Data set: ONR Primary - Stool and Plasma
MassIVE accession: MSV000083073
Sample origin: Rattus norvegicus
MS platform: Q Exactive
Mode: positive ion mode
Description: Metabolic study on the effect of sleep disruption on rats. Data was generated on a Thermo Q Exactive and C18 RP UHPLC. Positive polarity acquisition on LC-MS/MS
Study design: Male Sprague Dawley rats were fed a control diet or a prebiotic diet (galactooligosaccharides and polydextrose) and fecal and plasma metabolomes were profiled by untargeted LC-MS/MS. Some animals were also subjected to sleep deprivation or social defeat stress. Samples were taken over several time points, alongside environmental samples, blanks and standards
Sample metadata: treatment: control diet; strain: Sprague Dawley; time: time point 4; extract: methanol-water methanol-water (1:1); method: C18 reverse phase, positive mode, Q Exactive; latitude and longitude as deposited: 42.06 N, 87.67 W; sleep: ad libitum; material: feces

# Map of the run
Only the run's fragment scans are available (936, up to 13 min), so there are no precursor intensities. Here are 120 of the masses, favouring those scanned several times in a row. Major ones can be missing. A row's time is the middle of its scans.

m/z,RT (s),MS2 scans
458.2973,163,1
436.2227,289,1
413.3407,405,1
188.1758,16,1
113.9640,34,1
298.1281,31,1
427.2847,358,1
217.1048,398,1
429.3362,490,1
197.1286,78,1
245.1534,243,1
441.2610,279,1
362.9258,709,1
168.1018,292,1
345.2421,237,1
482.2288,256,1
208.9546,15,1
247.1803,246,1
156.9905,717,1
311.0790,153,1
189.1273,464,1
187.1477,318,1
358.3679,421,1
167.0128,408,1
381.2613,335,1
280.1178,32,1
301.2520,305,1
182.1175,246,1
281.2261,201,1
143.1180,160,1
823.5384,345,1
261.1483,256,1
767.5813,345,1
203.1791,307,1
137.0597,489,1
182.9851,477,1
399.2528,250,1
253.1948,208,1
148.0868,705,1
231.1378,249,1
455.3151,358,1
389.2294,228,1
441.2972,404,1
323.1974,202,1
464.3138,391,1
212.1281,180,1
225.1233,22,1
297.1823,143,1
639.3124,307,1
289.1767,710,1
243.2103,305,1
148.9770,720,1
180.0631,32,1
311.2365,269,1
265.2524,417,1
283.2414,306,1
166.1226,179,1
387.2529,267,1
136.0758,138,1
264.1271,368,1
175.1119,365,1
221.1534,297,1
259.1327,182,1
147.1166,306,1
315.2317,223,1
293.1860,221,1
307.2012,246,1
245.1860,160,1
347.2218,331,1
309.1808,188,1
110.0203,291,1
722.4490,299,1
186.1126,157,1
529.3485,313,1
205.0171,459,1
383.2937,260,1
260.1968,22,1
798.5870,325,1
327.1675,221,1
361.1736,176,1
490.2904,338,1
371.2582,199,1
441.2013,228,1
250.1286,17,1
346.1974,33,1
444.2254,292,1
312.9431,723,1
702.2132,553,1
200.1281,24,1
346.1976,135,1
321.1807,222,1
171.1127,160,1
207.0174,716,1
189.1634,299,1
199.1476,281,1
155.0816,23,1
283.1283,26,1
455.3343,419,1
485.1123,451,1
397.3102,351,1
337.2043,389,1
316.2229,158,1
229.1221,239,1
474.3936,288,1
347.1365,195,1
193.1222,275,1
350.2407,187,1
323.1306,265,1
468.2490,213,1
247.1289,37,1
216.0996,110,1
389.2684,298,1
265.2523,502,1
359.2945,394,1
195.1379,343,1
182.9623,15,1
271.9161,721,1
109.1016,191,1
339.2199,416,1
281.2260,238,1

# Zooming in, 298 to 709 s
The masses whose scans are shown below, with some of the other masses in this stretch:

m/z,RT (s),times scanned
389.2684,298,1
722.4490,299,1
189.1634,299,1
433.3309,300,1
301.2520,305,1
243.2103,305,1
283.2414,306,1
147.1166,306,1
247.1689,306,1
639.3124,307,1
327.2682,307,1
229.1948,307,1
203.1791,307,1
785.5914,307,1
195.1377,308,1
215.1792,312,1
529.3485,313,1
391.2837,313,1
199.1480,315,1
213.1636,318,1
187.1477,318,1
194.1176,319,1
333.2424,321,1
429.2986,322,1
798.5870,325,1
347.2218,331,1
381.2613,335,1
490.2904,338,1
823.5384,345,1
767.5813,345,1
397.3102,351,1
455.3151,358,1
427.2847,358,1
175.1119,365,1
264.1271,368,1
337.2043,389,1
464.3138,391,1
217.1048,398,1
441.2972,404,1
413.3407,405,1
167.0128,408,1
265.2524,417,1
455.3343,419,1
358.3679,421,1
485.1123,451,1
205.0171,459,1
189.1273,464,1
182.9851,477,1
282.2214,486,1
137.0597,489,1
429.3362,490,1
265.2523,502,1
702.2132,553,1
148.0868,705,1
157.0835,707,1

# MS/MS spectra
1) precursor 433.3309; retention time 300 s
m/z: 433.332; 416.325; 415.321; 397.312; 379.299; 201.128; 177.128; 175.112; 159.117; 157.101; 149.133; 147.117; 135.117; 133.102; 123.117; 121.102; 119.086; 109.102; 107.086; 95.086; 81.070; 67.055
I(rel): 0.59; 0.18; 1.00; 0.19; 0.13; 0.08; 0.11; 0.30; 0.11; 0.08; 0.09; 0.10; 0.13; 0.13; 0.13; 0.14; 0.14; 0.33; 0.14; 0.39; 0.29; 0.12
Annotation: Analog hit: a known compound | CC(CCC(=O)O)C1CCC2C3CC(=O)C4CC(O)CCC4(C)C3CCC12C | [M+H]+ | delta +42.0470 | +C3H6. That gives C27H44O4 ([M+H]+). Treat the relationship as a lead only.
Peak assignments:
- 433.332 C27H45O4+ precursor
- 415.321 C27H43O3+ (loss of H2O)
- 397.312 C27H41O2+ (loss of 2 H2O)
- 379.299 C27H39O+ (loss of 3 H2O)
- 177.128 C12H17O+
- 175.112 C12H15O+
- 159.117 C12H15+
- 157.101 C12H13+
- 149.133 C11H17+
- 147.117 C11H15+
- 135.117 C10H15+
- 133.102 C10H13+
- 123.117 C9H15+
- 121.102 C9H13+
- 119.086 C9H11+
- 109.102 C8H13+
- 107.086 C8H11+
- 95.086 C7H11+
- 81.070 C6H9+

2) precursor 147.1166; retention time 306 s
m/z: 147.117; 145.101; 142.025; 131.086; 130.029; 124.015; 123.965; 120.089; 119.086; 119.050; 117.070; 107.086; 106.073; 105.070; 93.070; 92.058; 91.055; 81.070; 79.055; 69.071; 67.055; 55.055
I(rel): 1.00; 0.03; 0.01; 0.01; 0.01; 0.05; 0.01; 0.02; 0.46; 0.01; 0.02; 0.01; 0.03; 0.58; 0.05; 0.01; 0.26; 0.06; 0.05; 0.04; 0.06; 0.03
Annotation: Composition C11H15+; not identified further.
Peak assignments:
- 147.117 C11H15+ precursor
- 119.086 C9H11+ (loss of C2H4)
- 105.070 C8H9+ (loss of C3H6)
- 93.070 C7H9+ (loss of C4H6)
- 91.055 C7H7+ (loss of C4H8)
- 81.070 C6H9+ (loss of C5H6)
- 79.055 C6H7+ (loss of C5H8)
- 69.071 C5H9+ (loss of C6H6)
- 67.055 C5H7+ (loss of C6H8)
- 55.055 C4H7+ (loss of C7H8)

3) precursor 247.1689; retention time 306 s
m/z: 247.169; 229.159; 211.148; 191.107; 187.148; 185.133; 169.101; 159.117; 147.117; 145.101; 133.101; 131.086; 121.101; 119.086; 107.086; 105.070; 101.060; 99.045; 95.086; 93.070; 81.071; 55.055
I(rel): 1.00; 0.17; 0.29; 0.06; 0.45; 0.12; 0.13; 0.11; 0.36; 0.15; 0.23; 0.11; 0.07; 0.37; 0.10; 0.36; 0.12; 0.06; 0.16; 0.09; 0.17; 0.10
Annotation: Composition C16H23O2+; not identified further.
Peak assignments:
- 247.169 C16H23O2+ precursor
- 229.159 C16H21O+ (loss of H2O)
- 211.148 C16H19+ (loss of 2 H2O)
- 191.107 C12H15O2+ (loss of C4H8)
- 187.148 C14H19+ (loss of C2H4O2)
- 185.133 C14H17+ (loss of C2H6O2)
- 169.101 C13H13+
- 159.117 C12H15+ (loss of C4H8O2)
- 147.117 C11H15+
- 145.101 C11H13+
- 133.101 C10H13+
- 131.086 C10H11+
- 121.101 C9H13+
- 119.086 C9H11+
- 107.086 C8H11+
- 105.070 C8H9+
- 101.060 C5H9O2+
- 99.045 C5H7O2+
- 95.086 C7H11+
- 93.070 C7H9+
- 81.071 C6H9+
- 55.055 C4H7+

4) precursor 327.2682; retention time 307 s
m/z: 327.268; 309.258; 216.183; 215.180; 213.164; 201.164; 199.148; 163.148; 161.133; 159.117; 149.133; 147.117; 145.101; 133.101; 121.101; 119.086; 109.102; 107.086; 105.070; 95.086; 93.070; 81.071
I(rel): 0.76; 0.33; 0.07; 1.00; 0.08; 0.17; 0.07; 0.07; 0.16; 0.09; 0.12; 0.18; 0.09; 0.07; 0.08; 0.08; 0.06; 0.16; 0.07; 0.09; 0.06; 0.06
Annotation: Composition C23H35O+; not identified further.
Possible structures for C23H34O [M+H]+ (probability):
- 0.07 C=C1C=CCC23CCC4C(CCC5CC(O)CCC54C)C2CCC13
- 0.06 C#CC(C)C1CCC2C3CC=C4CC(O)CCC4(C)C3CCC12C
- 0.03 CC1CC(O)CC2CCC3=C4CCC5CCCCC5C4=CCC3C12
- 0.84 not listed
Peak assignments:
- 327.268 C23H35O+ precursor
- 309.258 C23H33+ (loss of H2O)
- 215.180 C16H23+
- 213.164 C16H21+
- 201.164 C15H21+
- 199.148 C15H19+
- 163.148 C12H19+
- 161.133 C12H17+
- 159.117 C12H15+
- 149.133 C11H17+
- 147.117 C11H15+
- 145.101 C11H13+
- 133.101 C10H13+
- 121.101 C9H13+
- 119.086 C9H11+
- 109.102 C8H13+
- 107.086 C8H11+
- 105.070 C8H9+
- 95.086 C7H11+
- 93.070 C7H9+
- 81.071 C6H9+

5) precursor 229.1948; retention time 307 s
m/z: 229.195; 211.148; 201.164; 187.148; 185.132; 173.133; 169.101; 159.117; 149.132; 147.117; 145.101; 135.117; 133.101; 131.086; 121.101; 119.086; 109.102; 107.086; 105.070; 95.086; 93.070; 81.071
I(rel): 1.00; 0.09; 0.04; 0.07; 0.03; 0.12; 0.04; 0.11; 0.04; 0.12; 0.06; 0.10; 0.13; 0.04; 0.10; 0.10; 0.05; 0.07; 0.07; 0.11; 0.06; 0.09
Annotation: Composition C17H25+; not identified further.
Peak assignments:
- 229.195 C17H25+ precursor
- 201.164 C15H21+ (loss of C2H4)
- 187.148 C14H19+ (loss of C3H6)
- 185.132 C14H17+ (loss of C3H8)
- 173.133 C13H17+ (loss of C4H8)
- 159.117 C12H15+ (loss of C5H10)
- 149.132 C11H17+ (loss of C6H8)
- 147.117 C11H15+ (loss of C6H10)
- 145.101 C11H13+ (loss of C6H12)
- 135.117 C10H15+ (loss of C7H10)
- 133.101 C10H13+ (loss of C7H12)
- 131.086 C10H11+ (loss of C7H14)
- 121.101 C9H13+
- 119.086 C9H11+
- 109.102 C8H13+
- 107.086 C8H11+
- 105.070 C8H9+
- 95.086 C7H11+
- 93.070 C7H9+
- 81.071 C6H9+

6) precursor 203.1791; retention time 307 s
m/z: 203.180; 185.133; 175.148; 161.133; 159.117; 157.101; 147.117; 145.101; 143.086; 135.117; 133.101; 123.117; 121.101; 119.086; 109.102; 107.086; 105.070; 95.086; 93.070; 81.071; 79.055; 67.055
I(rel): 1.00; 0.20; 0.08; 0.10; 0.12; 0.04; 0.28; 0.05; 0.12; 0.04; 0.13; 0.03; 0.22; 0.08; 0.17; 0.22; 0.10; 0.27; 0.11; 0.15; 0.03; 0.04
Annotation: Composition C15H23+; not identified further.
Peak assignments:
- 203.180 C15H23+ precursor
- 175.148 C13H19+ (loss of C2H4)
- 161.133 C12H17+ (loss of C3H6)
- 159.117 C12H15+ (loss of C3H8)
- 147.117 C11H15+ (loss of C4H8)
- 145.101 C11H13+ (loss of C4H10)
- 135.117 C10H15+ (loss of C5H8)
- 133.101 C10H13+ (loss of C5H10)
- 123.117 C9H15+ (loss of C6H8)
- 121.101 C9H13+ (loss of C6H10)
- 119.086 C9H11+ (loss of C6H12)
- 109.102 C8H13+ (loss of C7H10)
- 107.086 C8H11+ (loss of C7H12)
- 105.070 C8H9+ (loss of C7H14)
- 95.086 C7H11+
- 93.070 C7H9+
- 81.071 C6H9+
- 79.055 C6H7+
- 67.055 C5H7+

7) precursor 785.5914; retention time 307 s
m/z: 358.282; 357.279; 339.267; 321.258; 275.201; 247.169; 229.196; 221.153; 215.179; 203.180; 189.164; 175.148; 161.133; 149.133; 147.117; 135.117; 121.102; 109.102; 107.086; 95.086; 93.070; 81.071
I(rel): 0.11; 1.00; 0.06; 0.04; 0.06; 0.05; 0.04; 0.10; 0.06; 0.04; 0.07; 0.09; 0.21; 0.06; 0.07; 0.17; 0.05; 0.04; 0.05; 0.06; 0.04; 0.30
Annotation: Composition C48H81O8+; not identified further. Likely class: Steroids and steroid derivatives.
Peak assignments:
- 357.279 C24H37O2+
- 321.258 C24H33+
- 275.201 C18H27O2+
- 247.169 C16H23O2+
- 221.153 C14H21O2+
- 203.180 C15H23+
- 189.164 C14H21+
- 175.148 C13H19+
- 161.133 C12H17+
- 149.133 C11H17+
- 147.117 C11H15+
- 135.117 C10H15+
- 121.102 C9H13+
- 107.086 C8H11+
- 95.086 C7H11+
- 93.070 C7H9+
- 81.071 C6H9+

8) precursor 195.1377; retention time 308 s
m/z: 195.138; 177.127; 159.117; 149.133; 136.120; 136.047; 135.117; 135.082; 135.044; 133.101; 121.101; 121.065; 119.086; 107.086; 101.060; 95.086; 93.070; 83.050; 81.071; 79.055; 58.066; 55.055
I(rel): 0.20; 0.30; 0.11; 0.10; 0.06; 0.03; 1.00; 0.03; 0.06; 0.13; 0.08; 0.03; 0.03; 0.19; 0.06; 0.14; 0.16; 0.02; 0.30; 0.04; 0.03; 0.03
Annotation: Composition C12H19O2+; not identified further.
Peak assignments:
- 195.138 C12H19O2+ precursor
- 177.127 C12H17O+ (loss of H2O)
- 159.117 C12H15+ (loss of 2 H2O)
- 149.133 C11H17+ (loss of CH2O2)
- 135.117 C10H15+ (loss of C2H4O2)
- 133.101 C10H13+ (loss of C2H6O2)
- 121.101 C9H13+ (loss of C3H6O2)
- 107.086 C8H11+ (loss of C4H8O2)
- 101.060 C5H9O2+ (loss of C7H10)
- 95.086 C7H11+
- 93.070 C7H9+
- 81.071 C6H9+
- 79.055 C6H7+

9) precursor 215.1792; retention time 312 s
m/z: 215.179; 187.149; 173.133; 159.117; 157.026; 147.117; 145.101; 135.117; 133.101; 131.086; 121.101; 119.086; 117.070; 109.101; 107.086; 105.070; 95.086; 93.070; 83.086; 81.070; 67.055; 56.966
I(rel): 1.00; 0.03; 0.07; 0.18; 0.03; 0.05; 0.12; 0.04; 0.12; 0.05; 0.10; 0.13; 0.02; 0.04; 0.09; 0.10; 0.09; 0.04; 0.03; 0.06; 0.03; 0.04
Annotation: Composition C16H23+; not identified further.
Peak assignments:
- 215.179 C16H23+ precursor
- 187.149 C14H19+ (loss of C2H4)
- 173.133 C13H17+ (loss of C3H6)
- 159.117 C12H15+ (loss of C4H8)
- 147.117 C11H15+ (loss of C5H8)
- 145.101 C11H13+ (loss of C5H10)
- 135.117 C10H15+ (loss of C6H8)
- 133.101 C10H13+ (loss of C6H10)
- 131.086 C10H11+ (loss of C6H12)
- 121.101 C9H13+ (loss of C7H10)
- 119.086 C9H11+ (loss of C7H12)
- 117.070 C9H9+ (loss of C7H14)
- 109.101 C8H13+
- 107.086 C8H11+
- 105.070 C8H9+
- 95.086 C7H11+
- 93.070 C7H9+
- 83.086 C6H11+
- 81.070 C6H9+
- 67.055 C5H7+

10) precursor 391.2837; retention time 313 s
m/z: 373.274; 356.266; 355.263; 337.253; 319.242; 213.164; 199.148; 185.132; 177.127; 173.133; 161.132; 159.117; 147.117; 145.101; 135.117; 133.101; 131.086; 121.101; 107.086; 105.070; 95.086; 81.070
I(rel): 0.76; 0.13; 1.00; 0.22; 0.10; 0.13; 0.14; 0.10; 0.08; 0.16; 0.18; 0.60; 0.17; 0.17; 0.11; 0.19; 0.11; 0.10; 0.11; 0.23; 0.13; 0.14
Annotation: C24H39O4+; most likely C24H38O4 as [M+H]+. No structure assigned.
Possible structures for C24H38O4 [M+H]+ (probability):
- 0.09 CC(CCC(=O)O)C1CCC2C3CC(=O)C4CC(O)CCC4(C)C3CCC12C
- 0.05 3beta,7beta-Dihydroxychol-5-en-24-oic Acid, CC(CCC(=O)O)C1CCC2C3C(O)C=C4CC(O)CCC4(C)C3CCC12C
- 0.86 not listed
Peak assignments:
- 373.274 C24H37O3+ (loss of H2O)
- 355.263 C24H35O2+ (loss of 2 H2O)
- 337.253 C24H33O+ (loss of 3 H2O)
- 319.242 C24H31+
- 213.164 C16H21+
- 199.148 C15H19+
- 185.132 C14H17+
- 177.127 C12H17O+
- 173.133 C13H17+
- 161.132 C12H17+
- 159.117 C12H15+
- 147.117 C11H15+
- 145.101 C11H13+
- 135.117 C10H15+
- 133.101 C10H13+
- 131.086 C10H11+
- 121.101 C9H13+
- 107.086 C8H11+
- 105.070 C8H9+
- 95.086 C7H11+
- 81.070 C6H9+

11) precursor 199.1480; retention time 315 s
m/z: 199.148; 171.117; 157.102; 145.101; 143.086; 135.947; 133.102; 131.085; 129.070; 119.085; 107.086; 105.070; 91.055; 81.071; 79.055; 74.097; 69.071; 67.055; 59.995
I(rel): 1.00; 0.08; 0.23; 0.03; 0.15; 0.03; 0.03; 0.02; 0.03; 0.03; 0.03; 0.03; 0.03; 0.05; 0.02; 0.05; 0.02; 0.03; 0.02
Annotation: Composition C15H19+; not identified further. May be an in-source fragment.
Peak assignments:
- 199.148 C15H19+ precursor
- 171.117 C13H15+ (loss of C2H4)
- 157.102 C12H13+ (loss of C3H6)
- 145.101 C11H13+ (loss of C4H6)
- 143.086 C11H11+ (loss of C4H8)
- 133.102 C10H13+ (loss of C5H6)
- 131.085 C10H11+ (loss of C5H8)
- 129.070 C10H9+ (loss of C5H10)
- 119.085 C9H11+ (loss of C6H8)
- 107.086 C8H11+ (loss of C7H8)
- 105.070 C8H9+ (loss of C7H10)
- 91.055 C7H7+
- 81.071 C6H9+
- 79.055 C6H7+
- 69.071 C5H9+
- 67.055 C5H7+

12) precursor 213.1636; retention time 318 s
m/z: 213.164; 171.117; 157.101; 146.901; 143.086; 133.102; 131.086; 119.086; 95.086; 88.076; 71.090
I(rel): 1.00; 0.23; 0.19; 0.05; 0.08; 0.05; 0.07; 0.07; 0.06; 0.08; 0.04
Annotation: Composition C16H21+; not identified further.
Possible structures for C16H22O [M+H-H2O]+ (probability):
- 0.13 1,4a-dimethyl-2,3,4,9,10,10a-hexahydrophenanthren-1-ol, CC1(O)CCCC2(C)c3ccccc3CCC12
- 0.07 1,1,4a-trimethyl-3,4,9,9a-tetrahydro-2H-fluoren-9-ol, CC1(C)CCCC2(C)c3ccccc3C(O)C12
- 0.05 2,4a-dimethyl-1,3,4,9,10,10a-hexahydrophenanthren-2-ol, CC1(O)CCC2(C)c3ccccc3CCC2C1
- 0.75 not listed
Peak assignments:
- 213.164 C16H21+ precursor
- 171.117 C13H15+ (loss of C3H6)
- 157.101 C12H13+ (loss of C4H8)
- 143.086 C11H11+ (loss of C5H10)
- 133.102 C10H13+ (loss of C6H8)
- 131.086 C10H11+ (loss of C6H10)
- 119.086 C9H11+ (loss of C7H10)
- 95.086 C7H11+

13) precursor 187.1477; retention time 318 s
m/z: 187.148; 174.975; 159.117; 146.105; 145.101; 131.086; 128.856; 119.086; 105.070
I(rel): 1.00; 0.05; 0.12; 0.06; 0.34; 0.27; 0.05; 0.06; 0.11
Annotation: Composition C14H19+; not identified further.
Peak assignments:
- 187.148 C14H19+ precursor
- 159.117 C12H15+ (loss of C2H4)
- 145.101 C11H13+ (loss of C3H6)
- 131.086 C10H11+ (loss of C4H8)
- 119.086 C9H11+ (loss of C5H8)
- 105.070 C8H9+ (loss of C6H10)

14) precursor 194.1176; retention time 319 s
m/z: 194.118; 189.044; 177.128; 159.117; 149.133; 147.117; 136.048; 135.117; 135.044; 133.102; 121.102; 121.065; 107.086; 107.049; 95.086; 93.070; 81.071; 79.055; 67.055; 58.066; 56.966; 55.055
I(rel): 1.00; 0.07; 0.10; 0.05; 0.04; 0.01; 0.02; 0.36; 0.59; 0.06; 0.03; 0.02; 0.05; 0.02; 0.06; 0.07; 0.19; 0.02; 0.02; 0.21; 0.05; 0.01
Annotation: Composition C11H16NO2+; not identified further.
Peak assignments:
- 194.118 C11H16NO2+ precursor
- 135.117 C10H15+ (loss of CHNO2)
- 135.044 C8H7O2+ (loss of C3H9N)
- 133.102 C10H13+ (loss of CH3NO2)
- 121.102 C9H13+ (loss of C2H3NO2)
- 107.086 C8H11+ (loss of C3H5NO2)
- 95.086 C7H11+ (loss of C4H5NO2)
- 93.070 C7H9+
- 81.071 C6H9+
- 58.066 C3H8N+

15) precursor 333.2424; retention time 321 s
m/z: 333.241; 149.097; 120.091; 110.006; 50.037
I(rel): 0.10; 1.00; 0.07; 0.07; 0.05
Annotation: Composition C21H33O3+; not identified further.
Possible structures for C21H32O3 [M+H]+ (probability):
- 0.06 COC(=O)C1(C)CCCC2(C)C3CCC(C(C)C)C(=O)C3=CCC12
- 0.04 CC1CCC(C(=O)OCc2cc(C(C)C)c(O)c(C(C)C)c2)CC1
- 0.90 not listed
Peak assignments:
- 333.241 C21H33O3+ precursor
- 149.097 C10H13O+

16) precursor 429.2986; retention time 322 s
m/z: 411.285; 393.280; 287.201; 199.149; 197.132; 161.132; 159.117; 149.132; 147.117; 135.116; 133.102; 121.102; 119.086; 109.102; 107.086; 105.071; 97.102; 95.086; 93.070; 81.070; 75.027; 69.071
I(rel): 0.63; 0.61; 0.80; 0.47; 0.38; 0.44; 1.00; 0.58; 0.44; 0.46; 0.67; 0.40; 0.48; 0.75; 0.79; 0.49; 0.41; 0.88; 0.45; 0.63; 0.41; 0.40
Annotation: Composition C27H41O4+; not identified further.
Peak assignments:
- 393.280 C27H37O2+ (loss of 2 H2O)
- 287.201 C19H27O2+
- 199.149 C15H19+
- 161.132 C12H17+
- 159.117 C12H15+
- 149.132 C11H17+
- 147.117 C11H15+
- 133.102 C10H13+
- 121.102 C9H13+
- 119.086 C9H11+
- 109.102 C8H13+
- 107.086 C8H11+
- 105.071 C8H9+
- 97.102 C7H13+
- 95.086 C7H11+
- 93.070 C7H9+
- 81.070 C6H9+
- 69.071 C5H9+

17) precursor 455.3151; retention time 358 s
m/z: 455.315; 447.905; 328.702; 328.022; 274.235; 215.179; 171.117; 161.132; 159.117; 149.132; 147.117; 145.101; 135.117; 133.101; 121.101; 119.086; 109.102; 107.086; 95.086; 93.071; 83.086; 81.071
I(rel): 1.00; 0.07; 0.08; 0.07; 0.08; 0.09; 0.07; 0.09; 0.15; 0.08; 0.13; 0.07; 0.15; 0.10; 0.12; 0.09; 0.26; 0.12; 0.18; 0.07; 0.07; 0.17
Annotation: Composition C29H43O4+; not identified further.
Peak assignments:
- 455.315 C29H43O4+ precursor
- 171.117 C13H15+
- 161.132 C12H17+
- 159.117 C12H15+
- 149.132 C11H17+
- 147.117 C11H15+
- 145.101 C11H13+
- 135.117 C10H15+
- 133.101 C10H13+
- 121.101 C9H13+
- 119.086 C9H11+
- 109.102 C8H13+
- 107.086 C8H11+
- 95.086 C7H11+
- 93.071 C7H9+
- 83.086 C6H11+
- 81.071 C6H9+

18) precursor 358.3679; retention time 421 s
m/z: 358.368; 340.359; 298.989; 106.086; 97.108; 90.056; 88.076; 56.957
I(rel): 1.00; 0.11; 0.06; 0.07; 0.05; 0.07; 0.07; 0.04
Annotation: Composition C22H48NO2+; not identified further.
Peak assignments:
- 358.368 C22H48NO2+ precursor
- 340.359 C22H46NO+ (loss of H2O)

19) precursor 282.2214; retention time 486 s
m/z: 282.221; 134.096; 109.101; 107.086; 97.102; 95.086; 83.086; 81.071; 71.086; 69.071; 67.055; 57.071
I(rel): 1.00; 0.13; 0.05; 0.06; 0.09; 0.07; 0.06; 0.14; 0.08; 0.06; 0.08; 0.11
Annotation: Composition C20H28N+; not identified further.
Peak assignments:
- 282.221 C20H28N+ precursor
- 134.096 C9H12N+
- 109.101 C8H13+
- 107.086 C8H11+
- 97.102 C7H13+
- 95.086 C7H11+
- 83.086 C6H11+
- 81.071 C6H9+
- 71.086 C5H11+
- 69.071 C5H9+
- 67.055 C5H7+
- 57.071 C4H9+

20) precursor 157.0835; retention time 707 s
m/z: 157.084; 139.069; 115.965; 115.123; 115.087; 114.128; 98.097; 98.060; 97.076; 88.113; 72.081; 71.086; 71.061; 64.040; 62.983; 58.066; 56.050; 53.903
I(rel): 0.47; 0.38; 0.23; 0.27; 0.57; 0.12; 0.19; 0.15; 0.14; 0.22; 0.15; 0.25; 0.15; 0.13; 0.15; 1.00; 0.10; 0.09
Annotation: Fragments with one fitting formula: 115.087 C5H11N2O+, 98.060 C5H8NO+, 97.076 C5H9N2+, 71.086 C5H11+. Formula: undetermined. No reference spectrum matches.

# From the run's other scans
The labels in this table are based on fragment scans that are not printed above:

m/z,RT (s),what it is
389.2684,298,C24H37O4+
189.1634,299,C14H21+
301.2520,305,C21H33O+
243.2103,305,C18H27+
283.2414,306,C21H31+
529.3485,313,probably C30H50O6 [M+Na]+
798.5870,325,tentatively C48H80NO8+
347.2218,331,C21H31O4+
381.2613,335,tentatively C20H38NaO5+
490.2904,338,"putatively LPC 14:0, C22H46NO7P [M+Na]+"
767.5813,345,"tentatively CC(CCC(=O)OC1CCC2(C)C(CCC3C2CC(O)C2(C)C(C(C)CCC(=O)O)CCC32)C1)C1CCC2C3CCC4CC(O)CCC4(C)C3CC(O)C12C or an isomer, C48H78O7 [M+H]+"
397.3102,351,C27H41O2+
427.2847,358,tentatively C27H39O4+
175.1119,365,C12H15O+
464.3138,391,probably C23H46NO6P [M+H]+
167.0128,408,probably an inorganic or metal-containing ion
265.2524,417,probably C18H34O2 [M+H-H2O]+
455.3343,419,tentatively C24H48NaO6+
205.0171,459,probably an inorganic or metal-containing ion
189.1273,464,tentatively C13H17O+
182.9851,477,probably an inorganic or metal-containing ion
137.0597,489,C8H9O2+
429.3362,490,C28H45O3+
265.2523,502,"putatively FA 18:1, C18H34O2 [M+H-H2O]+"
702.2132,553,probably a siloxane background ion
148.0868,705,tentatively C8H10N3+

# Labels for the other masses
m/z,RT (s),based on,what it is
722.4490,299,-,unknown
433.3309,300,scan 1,probably C27H44O4 [M+H]+
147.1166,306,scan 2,C11H15+
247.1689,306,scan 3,C16H23O2+
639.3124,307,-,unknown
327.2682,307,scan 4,C23H35O+
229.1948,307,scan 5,C17H25+
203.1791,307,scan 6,C15H23+
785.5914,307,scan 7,C48H81O8+
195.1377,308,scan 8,C12H19O2+
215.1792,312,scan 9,C16H23+
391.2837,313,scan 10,probably C24H38O4 [M+H]+
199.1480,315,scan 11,C15H19+
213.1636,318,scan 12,C16H21+
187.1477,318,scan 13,C14H19+
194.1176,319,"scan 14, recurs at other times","C11H16NO2+ (perhaps background, or a peak's tail)"
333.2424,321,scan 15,C21H33O3+
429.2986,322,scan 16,C27H41O4+
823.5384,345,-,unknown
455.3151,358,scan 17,C29H43O4+
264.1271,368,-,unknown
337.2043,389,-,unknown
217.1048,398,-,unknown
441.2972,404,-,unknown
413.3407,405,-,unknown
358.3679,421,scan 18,C22H48NO2+
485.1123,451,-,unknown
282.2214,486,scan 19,C20H28N+
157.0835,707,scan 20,unknown